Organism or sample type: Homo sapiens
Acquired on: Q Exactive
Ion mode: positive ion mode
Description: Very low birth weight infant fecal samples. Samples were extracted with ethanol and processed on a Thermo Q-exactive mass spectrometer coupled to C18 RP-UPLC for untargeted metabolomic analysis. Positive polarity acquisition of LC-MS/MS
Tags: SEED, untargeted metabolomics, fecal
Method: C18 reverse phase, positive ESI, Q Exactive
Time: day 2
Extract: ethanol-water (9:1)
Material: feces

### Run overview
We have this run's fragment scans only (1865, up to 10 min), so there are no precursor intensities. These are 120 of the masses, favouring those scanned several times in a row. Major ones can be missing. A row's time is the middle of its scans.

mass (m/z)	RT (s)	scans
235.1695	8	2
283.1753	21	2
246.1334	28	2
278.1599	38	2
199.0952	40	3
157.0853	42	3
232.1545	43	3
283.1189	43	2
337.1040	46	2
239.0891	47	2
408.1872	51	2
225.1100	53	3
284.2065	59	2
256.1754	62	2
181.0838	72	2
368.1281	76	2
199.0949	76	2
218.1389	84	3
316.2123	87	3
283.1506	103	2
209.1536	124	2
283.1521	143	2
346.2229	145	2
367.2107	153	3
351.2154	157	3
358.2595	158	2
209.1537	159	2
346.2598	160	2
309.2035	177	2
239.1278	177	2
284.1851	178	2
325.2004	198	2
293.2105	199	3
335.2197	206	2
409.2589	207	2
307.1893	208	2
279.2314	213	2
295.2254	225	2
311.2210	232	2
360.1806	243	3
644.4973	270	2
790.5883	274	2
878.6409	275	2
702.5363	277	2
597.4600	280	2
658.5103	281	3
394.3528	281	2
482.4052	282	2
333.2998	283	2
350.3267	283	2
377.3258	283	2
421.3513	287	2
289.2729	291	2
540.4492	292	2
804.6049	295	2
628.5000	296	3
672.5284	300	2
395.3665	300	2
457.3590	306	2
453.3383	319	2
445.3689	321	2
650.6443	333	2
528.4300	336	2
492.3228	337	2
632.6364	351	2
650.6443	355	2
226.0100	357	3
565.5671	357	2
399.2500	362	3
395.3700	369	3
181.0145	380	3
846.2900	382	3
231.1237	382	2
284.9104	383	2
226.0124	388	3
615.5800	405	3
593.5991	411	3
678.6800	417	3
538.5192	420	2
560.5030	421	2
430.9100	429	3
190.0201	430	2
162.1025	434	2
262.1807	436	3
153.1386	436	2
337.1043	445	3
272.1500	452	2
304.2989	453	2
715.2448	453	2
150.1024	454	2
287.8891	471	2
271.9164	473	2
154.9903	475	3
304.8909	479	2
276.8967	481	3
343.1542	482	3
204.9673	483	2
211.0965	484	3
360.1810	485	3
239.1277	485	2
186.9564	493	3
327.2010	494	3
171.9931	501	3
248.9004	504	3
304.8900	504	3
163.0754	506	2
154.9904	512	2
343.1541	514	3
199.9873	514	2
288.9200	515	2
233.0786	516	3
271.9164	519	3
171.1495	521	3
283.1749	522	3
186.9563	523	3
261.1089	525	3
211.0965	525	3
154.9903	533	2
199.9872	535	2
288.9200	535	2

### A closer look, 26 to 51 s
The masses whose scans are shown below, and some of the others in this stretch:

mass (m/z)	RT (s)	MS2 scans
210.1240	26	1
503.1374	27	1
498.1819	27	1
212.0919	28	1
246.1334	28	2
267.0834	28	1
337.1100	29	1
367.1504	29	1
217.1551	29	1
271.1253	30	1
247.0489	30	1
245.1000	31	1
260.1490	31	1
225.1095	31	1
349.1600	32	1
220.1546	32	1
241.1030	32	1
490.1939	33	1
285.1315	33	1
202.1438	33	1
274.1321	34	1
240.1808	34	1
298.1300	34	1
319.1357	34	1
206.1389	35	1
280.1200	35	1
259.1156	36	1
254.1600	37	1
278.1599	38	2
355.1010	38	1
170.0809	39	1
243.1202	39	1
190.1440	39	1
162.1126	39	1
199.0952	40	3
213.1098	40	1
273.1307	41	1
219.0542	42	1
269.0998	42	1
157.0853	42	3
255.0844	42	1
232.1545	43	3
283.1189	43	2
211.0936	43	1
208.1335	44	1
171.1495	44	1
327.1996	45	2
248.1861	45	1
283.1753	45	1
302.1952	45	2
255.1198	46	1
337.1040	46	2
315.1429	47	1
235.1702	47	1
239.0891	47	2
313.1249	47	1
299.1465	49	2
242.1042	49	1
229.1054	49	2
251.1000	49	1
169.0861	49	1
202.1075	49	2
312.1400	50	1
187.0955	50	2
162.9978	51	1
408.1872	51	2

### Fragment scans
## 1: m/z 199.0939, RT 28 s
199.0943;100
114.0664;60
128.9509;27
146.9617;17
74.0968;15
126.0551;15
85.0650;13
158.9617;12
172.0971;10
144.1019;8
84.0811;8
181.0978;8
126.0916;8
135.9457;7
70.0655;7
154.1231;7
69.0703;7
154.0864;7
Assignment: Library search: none. Formula: undetermined. Fragments with one fitting formula: 154.0864 C8H12NO2+, 126.0916 C7H12NO+, 126.0551 C6H8NO2+, 85.0650 C5H9O+, 70.0655 C4H8N+, 69.0703 C5H9+.

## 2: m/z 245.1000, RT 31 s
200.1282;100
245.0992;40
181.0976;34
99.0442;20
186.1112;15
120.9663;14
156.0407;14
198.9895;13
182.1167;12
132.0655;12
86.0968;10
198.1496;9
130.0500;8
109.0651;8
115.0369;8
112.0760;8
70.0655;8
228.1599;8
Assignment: Tentative composition C9H18NaO6+. A better scan would help confirm this. Much of the strong signal is not assigned to this ion.

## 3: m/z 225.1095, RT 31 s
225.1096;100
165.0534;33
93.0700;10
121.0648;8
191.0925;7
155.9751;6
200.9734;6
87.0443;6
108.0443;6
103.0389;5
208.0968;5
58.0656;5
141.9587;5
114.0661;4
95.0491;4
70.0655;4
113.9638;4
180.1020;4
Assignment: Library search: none. Formula: undetermined. Fragments with one fitting formula: 114.0661 C4H8N3O+, 103.0389 C4H7O3+, 87.0443 C4H7O2+, 70.0655 C4H8N+, 58.0656 C3H8N+.

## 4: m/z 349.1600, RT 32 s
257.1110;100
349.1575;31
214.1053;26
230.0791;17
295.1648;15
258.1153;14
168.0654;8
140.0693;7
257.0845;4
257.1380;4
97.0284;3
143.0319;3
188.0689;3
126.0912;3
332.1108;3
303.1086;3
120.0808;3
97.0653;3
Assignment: Tentative composition C14H25N2O8+. A better scan would help confirm this. Estimated probability 0.73.
Peaks:
168.0654 C8H10NO3+
230.0791 C10H14O6+•
349.1575 precursor

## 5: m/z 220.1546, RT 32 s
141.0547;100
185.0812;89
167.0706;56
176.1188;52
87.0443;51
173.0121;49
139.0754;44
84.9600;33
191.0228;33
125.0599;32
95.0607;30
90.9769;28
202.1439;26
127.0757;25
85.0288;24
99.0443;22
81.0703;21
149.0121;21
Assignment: Tentative composition C10H22NO4+. Much of the strong signal is not assigned to this ion.

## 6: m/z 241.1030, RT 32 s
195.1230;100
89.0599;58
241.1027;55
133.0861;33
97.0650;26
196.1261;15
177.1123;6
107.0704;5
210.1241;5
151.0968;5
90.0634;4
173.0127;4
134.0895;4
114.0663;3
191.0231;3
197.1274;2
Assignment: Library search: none. Formula: undetermined. Fragments with one fitting formula: 133.0861 C6H13O3+, 107.0704 C4H11O3+, 97.0650 C6H9O+, 89.0599 C4H9O2+. Possible markers: 133.0861 (polyethylene glycol unit), 89.0599 (polyethylene glycol unit).

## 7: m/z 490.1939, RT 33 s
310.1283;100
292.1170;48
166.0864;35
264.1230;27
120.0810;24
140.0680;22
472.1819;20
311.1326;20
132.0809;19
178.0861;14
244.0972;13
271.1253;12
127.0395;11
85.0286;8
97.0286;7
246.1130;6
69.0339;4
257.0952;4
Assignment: Likely formula C21H31NO12 ([M+H]+, ion C21H32NO12+). Estimated probability 0.96.
Chance of each structure for C21H31NO12 [M+H]+:
O=C(O)C(Cc1ccccc1)NCC1(O)OCC(O)C(OC2OC(CO)C(O)C(O)C2O)C1O (24%)
O=C(O)C(Cc1ccccc1)NCC1(O)OC(CO)C(OC2OC(CO)C(O)C(O)C2O)C1O (in silico) (6%)
not listed (70%)
Peaks:
69.0339 C4H5O+
85.0286 C4H5O2+
97.0286 C5H5O2+
120.0810 C8H10N+
127.0395 C6H7O3+
132.0809 C9H10N+
166.0864 C9H12NO2+
178.0861 C10H12NO2+
244.0972 C14H14NO3+
246.1130 C14H16NO3+
257.0952 C19H13O+
264.1230 C14H18NO4+
292.1170 C15H18NO5+
310.1283 C15H20NO6+
472.1819 C21H30NO11+ loss of H2O

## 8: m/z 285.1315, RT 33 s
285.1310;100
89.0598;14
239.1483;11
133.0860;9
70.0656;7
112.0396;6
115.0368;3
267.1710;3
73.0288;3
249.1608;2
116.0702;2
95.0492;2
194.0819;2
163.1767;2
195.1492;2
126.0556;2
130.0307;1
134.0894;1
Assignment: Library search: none. Formula: undetermined. Fragments with one fitting formula: 126.0556 C6H8NO2+, 116.0702 C5H10NO2+, 112.0396 C5H6NO2+, 89.0598 C4H9O2+, 73.0288 C3H5O2+, 70.0656 C4H8N+. Possible markers: 89.0598 (polyethylene glycol unit), 70.0656 (proline immonium).

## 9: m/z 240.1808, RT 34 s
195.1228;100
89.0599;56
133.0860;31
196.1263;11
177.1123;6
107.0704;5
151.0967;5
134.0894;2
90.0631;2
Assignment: Likely 3,6,9,12-Tetraoxatetradecan-1-ol, CCOCCOCCOCCOCCO (C10H22O5, [M+NH4]+). Estimated probability 0.73.
Chance of each structure for C10H22O5 [M+NH4]+:
3,6,9,12-Tetraoxatetradecan-1-ol, CCOCCOCCOCCOCCO (73%)
not listed (27%)
Peaks:
89.0599 C4H9O2+
107.0704 C4H11O3+ (*OCCOCCO)
151.0967 C6H15O4+ (*OCCOCCOCCO)
177.1123 C8H17O4+
195.1228 C8H19O5+ loss of C2H7N

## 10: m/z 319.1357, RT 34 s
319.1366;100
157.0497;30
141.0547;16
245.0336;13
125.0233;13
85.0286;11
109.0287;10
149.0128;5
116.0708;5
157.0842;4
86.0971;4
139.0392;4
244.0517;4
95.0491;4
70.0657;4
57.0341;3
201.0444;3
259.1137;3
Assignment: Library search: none. Formula: undetermined. Losses from the precursor: C6H10O5 to 157.0842. Fragments with one fitting formula: 139.0392 C7H7O3+, 116.0708 C5H10NO2+, 109.0287 C6H5O2+, 86.0971 C5H12N+, 85.0286 C4H5O2+, 70.0657 C4H8N+, 57.0341 C3H5O+.

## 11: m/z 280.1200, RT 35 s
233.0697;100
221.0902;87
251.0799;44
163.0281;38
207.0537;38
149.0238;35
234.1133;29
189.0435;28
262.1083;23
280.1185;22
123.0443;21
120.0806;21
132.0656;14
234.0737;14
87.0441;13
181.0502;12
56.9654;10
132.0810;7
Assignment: Tentative composition C14H18NO5+. Estimated probability 0.71.
Peaks:
87.0441 C4H7O2+
120.0806 C8H10N+
123.0443 C7H7O2+
132.0656 C5H10NO3+
132.0810 C9H10N+
149.0238 C8H5O3+
181.0502 C9H9O4+ loss of C5H9NO
207.0537 C10H9NO4+•
233.0697 C12H11NO4+•
234.1133 C13H16NO3+ loss of CH2O2
251.0799 C12H13NO5+•
262.1083 C14H16NO4+ loss of H2O
280.1185 precursor

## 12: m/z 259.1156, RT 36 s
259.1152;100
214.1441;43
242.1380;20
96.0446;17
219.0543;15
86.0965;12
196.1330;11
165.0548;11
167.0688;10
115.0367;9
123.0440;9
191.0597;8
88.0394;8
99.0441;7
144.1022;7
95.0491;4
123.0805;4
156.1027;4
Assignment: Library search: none. Formula: undetermined. Fragments with one fitting formula: 156.1027 C8H14NO2+, 96.0446 C5H6NO+, 88.0394 C3H6NO2+, 86.0965 C5H12N+. Possible markers: 86.0965 (leucine or isoleucine immonium).

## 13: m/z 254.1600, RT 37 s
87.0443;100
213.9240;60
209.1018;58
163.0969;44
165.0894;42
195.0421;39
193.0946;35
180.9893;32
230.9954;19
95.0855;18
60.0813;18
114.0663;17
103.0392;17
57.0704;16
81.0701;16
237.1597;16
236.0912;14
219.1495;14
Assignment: Tentative composition C10H24NO6+. Estimated probability 0.85.
Peaks:
57.0704 C4H9+
81.0701 C6H9+
87.0443 C4H7O2+
95.0855 C7H11+
103.0392 C4H7O3+
163.0969 C7H15O4+ loss of C3H9NO2
209.1018 C8H17O6+ loss of C2H7N

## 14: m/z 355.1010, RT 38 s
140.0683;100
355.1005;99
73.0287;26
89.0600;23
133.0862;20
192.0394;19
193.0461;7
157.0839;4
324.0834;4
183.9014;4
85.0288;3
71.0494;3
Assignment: Tentative composition C14H20NaO9+.

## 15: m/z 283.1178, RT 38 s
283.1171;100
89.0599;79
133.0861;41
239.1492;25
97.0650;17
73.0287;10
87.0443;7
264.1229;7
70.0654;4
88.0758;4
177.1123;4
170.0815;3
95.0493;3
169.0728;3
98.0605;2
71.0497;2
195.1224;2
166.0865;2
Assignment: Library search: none. Formula: undetermined. Fragments with one fitting formula: 133.0861 C6H13O3+, 97.0650 C6H9O+, 89.0599 C4H9O2+, 88.0758 C4H10NO+, 87.0443 C4H7O2+, 73.0287 C3H5O2+, 70.0654 C4H8N+. Possible markers: 133.0861 (polyethylene glycol unit), 89.0599 (polyethylene glycol unit).

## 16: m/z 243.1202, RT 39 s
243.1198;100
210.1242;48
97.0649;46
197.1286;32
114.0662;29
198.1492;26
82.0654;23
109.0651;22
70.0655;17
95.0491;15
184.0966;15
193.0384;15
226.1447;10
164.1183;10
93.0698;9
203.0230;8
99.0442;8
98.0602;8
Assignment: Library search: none. Formula: undetermined. Fragments with one fitting formula: 114.0662 C4H8N3O+, 98.0602 C5H8NO+, 93.0698 C7H9+, 82.0654 C5H8N+, 70.0655 C4H8N+. Possible markers: 70.0655 (proline immonium).

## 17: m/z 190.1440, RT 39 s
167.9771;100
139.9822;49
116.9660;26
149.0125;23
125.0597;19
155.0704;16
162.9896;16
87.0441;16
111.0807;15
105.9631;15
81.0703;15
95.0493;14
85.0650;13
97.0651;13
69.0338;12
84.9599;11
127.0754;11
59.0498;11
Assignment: Tentative composition C9H20NO3+. Much of the strong signal is not assigned to this ion.

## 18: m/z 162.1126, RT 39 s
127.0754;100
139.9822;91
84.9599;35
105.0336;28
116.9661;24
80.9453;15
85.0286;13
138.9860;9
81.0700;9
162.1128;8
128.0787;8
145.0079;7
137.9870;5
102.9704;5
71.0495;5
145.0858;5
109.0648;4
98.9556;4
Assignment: Likely formula C7H12O3 ([M+NH4]+, ion C7H16NO3+). Much of the strong signal is not assigned to this ion.

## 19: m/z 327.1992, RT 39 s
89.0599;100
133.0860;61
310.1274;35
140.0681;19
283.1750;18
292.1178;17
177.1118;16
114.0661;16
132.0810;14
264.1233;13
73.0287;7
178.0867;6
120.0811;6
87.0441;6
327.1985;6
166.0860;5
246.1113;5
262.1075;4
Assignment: Likely heptaethylene glycol, OCCOCCOCCOCCOCCOCCOCCO (C14H30O8, [M+H]+). Estimated probability 0.87. Class: Organooxygen compounds.
Chance of each structure for C14H30O8 [M+H]+:
heptaethylene glycol, OCCOCCOCCOCCOCCOCCOCCO (87%)
not listed (13%)
Peaks:
73.0287 C3H5O2+
87.0441 C4H7O2+
89.0599 C4H9O2+ (*CCOCCO)
133.0860 C6H13O3+ (*CCOCCOCCO)
177.1118 C8H17O4+ (*CCOCCOCCOCCO)
283.1750 C12H27O7+ loss of C2H4O
327.1985 precursor

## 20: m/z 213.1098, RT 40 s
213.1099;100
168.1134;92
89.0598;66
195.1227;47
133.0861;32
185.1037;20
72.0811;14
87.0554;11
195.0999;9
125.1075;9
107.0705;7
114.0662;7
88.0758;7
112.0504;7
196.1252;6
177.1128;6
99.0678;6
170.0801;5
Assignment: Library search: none. Formula: undetermined. Fragments with one fitting formula: 133.0861 C6H13O3+, 114.0662 C4H8N3O+, 112.0504 C4H6N3O+, 107.0705 C4H11O3+, 89.0598 C4H9O2+, 88.0758 C4H10NO+, 72.0811 C4H10N+. Possible markers: 133.0861 (polyethylene glycol unit), 89.0598 (polyethylene glycol unit).

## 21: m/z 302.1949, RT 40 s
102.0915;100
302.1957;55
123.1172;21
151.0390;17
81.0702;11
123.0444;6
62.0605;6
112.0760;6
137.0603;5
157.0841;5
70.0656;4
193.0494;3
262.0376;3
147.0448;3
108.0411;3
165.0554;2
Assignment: [M+H]+ of C15H27NO5; best candidate, uncertain: CC1(C)CC(OC(=O)CCC(=O)O)CC(C)(C)N1CCO. Estimated probability 0.69.
Chance of each structure for C15H27NO5 [M+H]+:
CC1(C)CC(OC(=O)CCC(=O)O)CC(C)(C)N1CCO (69%)
not listed (31%)
Peaks:
62.0605 C2H8NO+
70.0656 C4H8N+
81.0702 C6H9+
102.0915 C5H12NO+
112.0760 C6H10NO+
123.0444 C7H7O2+
123.1172 C9H15+
137.0603 C8H9O2+
151.0390 C8H7O3+
302.1957 precursor

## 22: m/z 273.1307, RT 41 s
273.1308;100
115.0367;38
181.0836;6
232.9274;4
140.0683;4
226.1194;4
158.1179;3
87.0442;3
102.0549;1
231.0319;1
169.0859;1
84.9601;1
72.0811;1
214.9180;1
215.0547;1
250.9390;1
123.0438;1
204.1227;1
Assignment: Composition C11H22NaO6+; not identified further. A better scan would help confirm this. Estimated probability 0.91.
Peaks:
87.0442 C4H7O2+
115.0367 C3H8NaO3+
181.0836 C8H14NaO3+ loss of C3H8O3
273.1308 precursor

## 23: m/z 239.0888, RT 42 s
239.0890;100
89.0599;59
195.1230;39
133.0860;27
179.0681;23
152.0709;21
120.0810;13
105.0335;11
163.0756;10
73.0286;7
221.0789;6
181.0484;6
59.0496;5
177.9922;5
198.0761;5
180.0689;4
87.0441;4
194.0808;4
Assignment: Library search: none. Formula: undetermined. Losses from the precursor: H2O to 221.0789, C2H4O2 to 179.0681. Fragments with one fitting formula: 120.0810 C8H10N+, 89.0599 C4H9O2+, 87.0441 C4H7O2+, 73.0286 C3H5O2+, 59.0496 C3H7O+. Possible markers: 120.0810 (phenylalanine immonium), 89.0599 (polyethylene glycol unit).

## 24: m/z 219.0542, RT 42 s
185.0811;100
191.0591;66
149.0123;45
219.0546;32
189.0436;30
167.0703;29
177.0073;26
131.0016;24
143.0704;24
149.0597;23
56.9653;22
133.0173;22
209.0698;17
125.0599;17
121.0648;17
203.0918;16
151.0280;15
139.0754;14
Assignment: Reads as calcium adduct ion (CaC7H15O5+). A better scan would help confirm this. Estimated probability 0.95.

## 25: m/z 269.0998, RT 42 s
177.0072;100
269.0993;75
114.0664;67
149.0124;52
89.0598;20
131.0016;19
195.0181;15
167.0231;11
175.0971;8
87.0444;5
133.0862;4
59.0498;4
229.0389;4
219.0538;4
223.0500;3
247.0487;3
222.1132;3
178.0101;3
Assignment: Tentative composition C11H18NaO6+. A better scan would help confirm this. Much of the strong signal is not assigned to this ion.

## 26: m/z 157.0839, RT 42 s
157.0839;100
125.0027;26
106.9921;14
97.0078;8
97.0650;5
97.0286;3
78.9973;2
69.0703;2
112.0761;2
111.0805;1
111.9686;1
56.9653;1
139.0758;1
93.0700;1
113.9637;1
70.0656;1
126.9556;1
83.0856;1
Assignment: Tentative composition C6H14NaO3+.

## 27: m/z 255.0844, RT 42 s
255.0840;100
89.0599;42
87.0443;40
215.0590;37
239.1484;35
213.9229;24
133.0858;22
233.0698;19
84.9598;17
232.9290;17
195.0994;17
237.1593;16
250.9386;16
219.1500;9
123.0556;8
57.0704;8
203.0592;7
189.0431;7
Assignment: Tentative composition C10H16NaO6+.

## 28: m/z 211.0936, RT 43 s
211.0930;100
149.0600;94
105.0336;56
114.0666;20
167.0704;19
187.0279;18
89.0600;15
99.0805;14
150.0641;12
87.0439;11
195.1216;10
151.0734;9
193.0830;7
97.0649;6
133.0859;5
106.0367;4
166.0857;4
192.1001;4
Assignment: Tentative composition C9H16NaO4+.

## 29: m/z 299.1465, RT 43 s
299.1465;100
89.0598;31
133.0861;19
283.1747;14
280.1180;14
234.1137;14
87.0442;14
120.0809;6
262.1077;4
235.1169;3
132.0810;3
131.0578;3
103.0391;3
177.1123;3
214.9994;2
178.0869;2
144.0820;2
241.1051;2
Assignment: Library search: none. Formula: undetermined. Fragments with one fitting formula: 133.0861 C6H13O3+, 132.0810 C9H10N+, 120.0809 C8H10N+, 103.0391 C4H7O3+, 89.0598 C4H9O2+, 87.0442 C4H7O2+. Possible markers: 133.0861 (polyethylene glycol unit), 120.0809 (phenylalanine immonium), 89.0598 (polyethylene glycol unit).

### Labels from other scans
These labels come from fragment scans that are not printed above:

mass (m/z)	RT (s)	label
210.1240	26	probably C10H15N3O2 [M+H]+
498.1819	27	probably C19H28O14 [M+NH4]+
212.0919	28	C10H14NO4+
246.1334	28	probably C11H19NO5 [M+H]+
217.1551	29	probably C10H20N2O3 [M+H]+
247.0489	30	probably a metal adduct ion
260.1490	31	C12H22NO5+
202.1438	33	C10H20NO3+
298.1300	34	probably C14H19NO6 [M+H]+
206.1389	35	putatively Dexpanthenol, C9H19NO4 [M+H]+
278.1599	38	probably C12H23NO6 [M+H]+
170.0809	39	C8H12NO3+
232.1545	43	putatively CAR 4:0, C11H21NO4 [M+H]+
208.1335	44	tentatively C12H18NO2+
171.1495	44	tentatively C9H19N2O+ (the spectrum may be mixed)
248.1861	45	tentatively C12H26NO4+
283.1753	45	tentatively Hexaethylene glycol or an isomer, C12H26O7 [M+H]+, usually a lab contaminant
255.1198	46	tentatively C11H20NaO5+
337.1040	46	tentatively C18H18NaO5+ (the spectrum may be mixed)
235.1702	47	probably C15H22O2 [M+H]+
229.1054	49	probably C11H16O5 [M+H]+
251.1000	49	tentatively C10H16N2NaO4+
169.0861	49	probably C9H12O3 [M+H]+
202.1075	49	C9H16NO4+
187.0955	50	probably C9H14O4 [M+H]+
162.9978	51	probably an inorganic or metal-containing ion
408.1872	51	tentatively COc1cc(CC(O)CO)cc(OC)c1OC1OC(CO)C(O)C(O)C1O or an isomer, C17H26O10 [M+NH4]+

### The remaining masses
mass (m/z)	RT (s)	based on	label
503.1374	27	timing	probably [M+Na]+ of the molecule that gives 498.1819 (C19H28O14)
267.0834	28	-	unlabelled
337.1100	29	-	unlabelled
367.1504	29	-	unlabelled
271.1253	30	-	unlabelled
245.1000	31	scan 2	tentatively C9H18NaO6+ (the spectrum may be mixed)
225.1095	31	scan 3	unlabelled
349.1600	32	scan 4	tentatively C14H25N2O8+
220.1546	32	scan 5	tentatively C10H22NO4+ (the spectrum may be mixed)
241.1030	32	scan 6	unlabelled
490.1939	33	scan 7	probably C21H31NO12 [M+H]+
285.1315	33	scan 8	unlabelled
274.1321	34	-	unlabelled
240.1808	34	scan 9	likely 3,6,9,12-Tetraoxatetradecan-1-ol, C10H22O5 [M+NH4]+, usually a lab contaminant
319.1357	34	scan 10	unlabelled
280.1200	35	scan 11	tentatively C14H18NO5+
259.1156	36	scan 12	unlabelled
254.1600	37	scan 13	tentatively C10H24NO6+
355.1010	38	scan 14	tentatively C14H20NaO9+
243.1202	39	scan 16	unlabelled
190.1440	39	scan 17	tentatively C9H20NO3+ (the spectrum may be mixed)
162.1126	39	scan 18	probably C7H12O3 [M+NH4]+ (the spectrum may be mixed)
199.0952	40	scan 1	unlabelled
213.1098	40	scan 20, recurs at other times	unlabelled (perhaps background, or a peak's tail)
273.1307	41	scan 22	probably C11H22NaO6+
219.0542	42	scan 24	probably a calcium adduct ion
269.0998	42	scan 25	tentatively C11H18NaO6+ (the spectrum may be mixed)
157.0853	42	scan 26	tentatively C6H14NaO3+
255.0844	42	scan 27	tentatively C10H16NaO6+
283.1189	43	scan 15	unlabelled
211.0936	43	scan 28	tentatively C9H16NaO4+
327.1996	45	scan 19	likely heptaethylene glycol, C14H30O8 [M+H]+, usually a lab contaminant
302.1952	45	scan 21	tentatively CC1(C)CC(OC(=O)CCC(=O)O)CC(C)(C)N1CCO, C15H27NO5 [M+H]+, usually a lab contaminant
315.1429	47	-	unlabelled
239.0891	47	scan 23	unlabelled
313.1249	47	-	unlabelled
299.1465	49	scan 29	unlabelled
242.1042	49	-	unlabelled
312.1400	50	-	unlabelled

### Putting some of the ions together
- At 27 s, 2 masses probably come from one molecule, C19H28O14: 498.1819 [M+NH4]+ and 503.1374 [M+Na]+.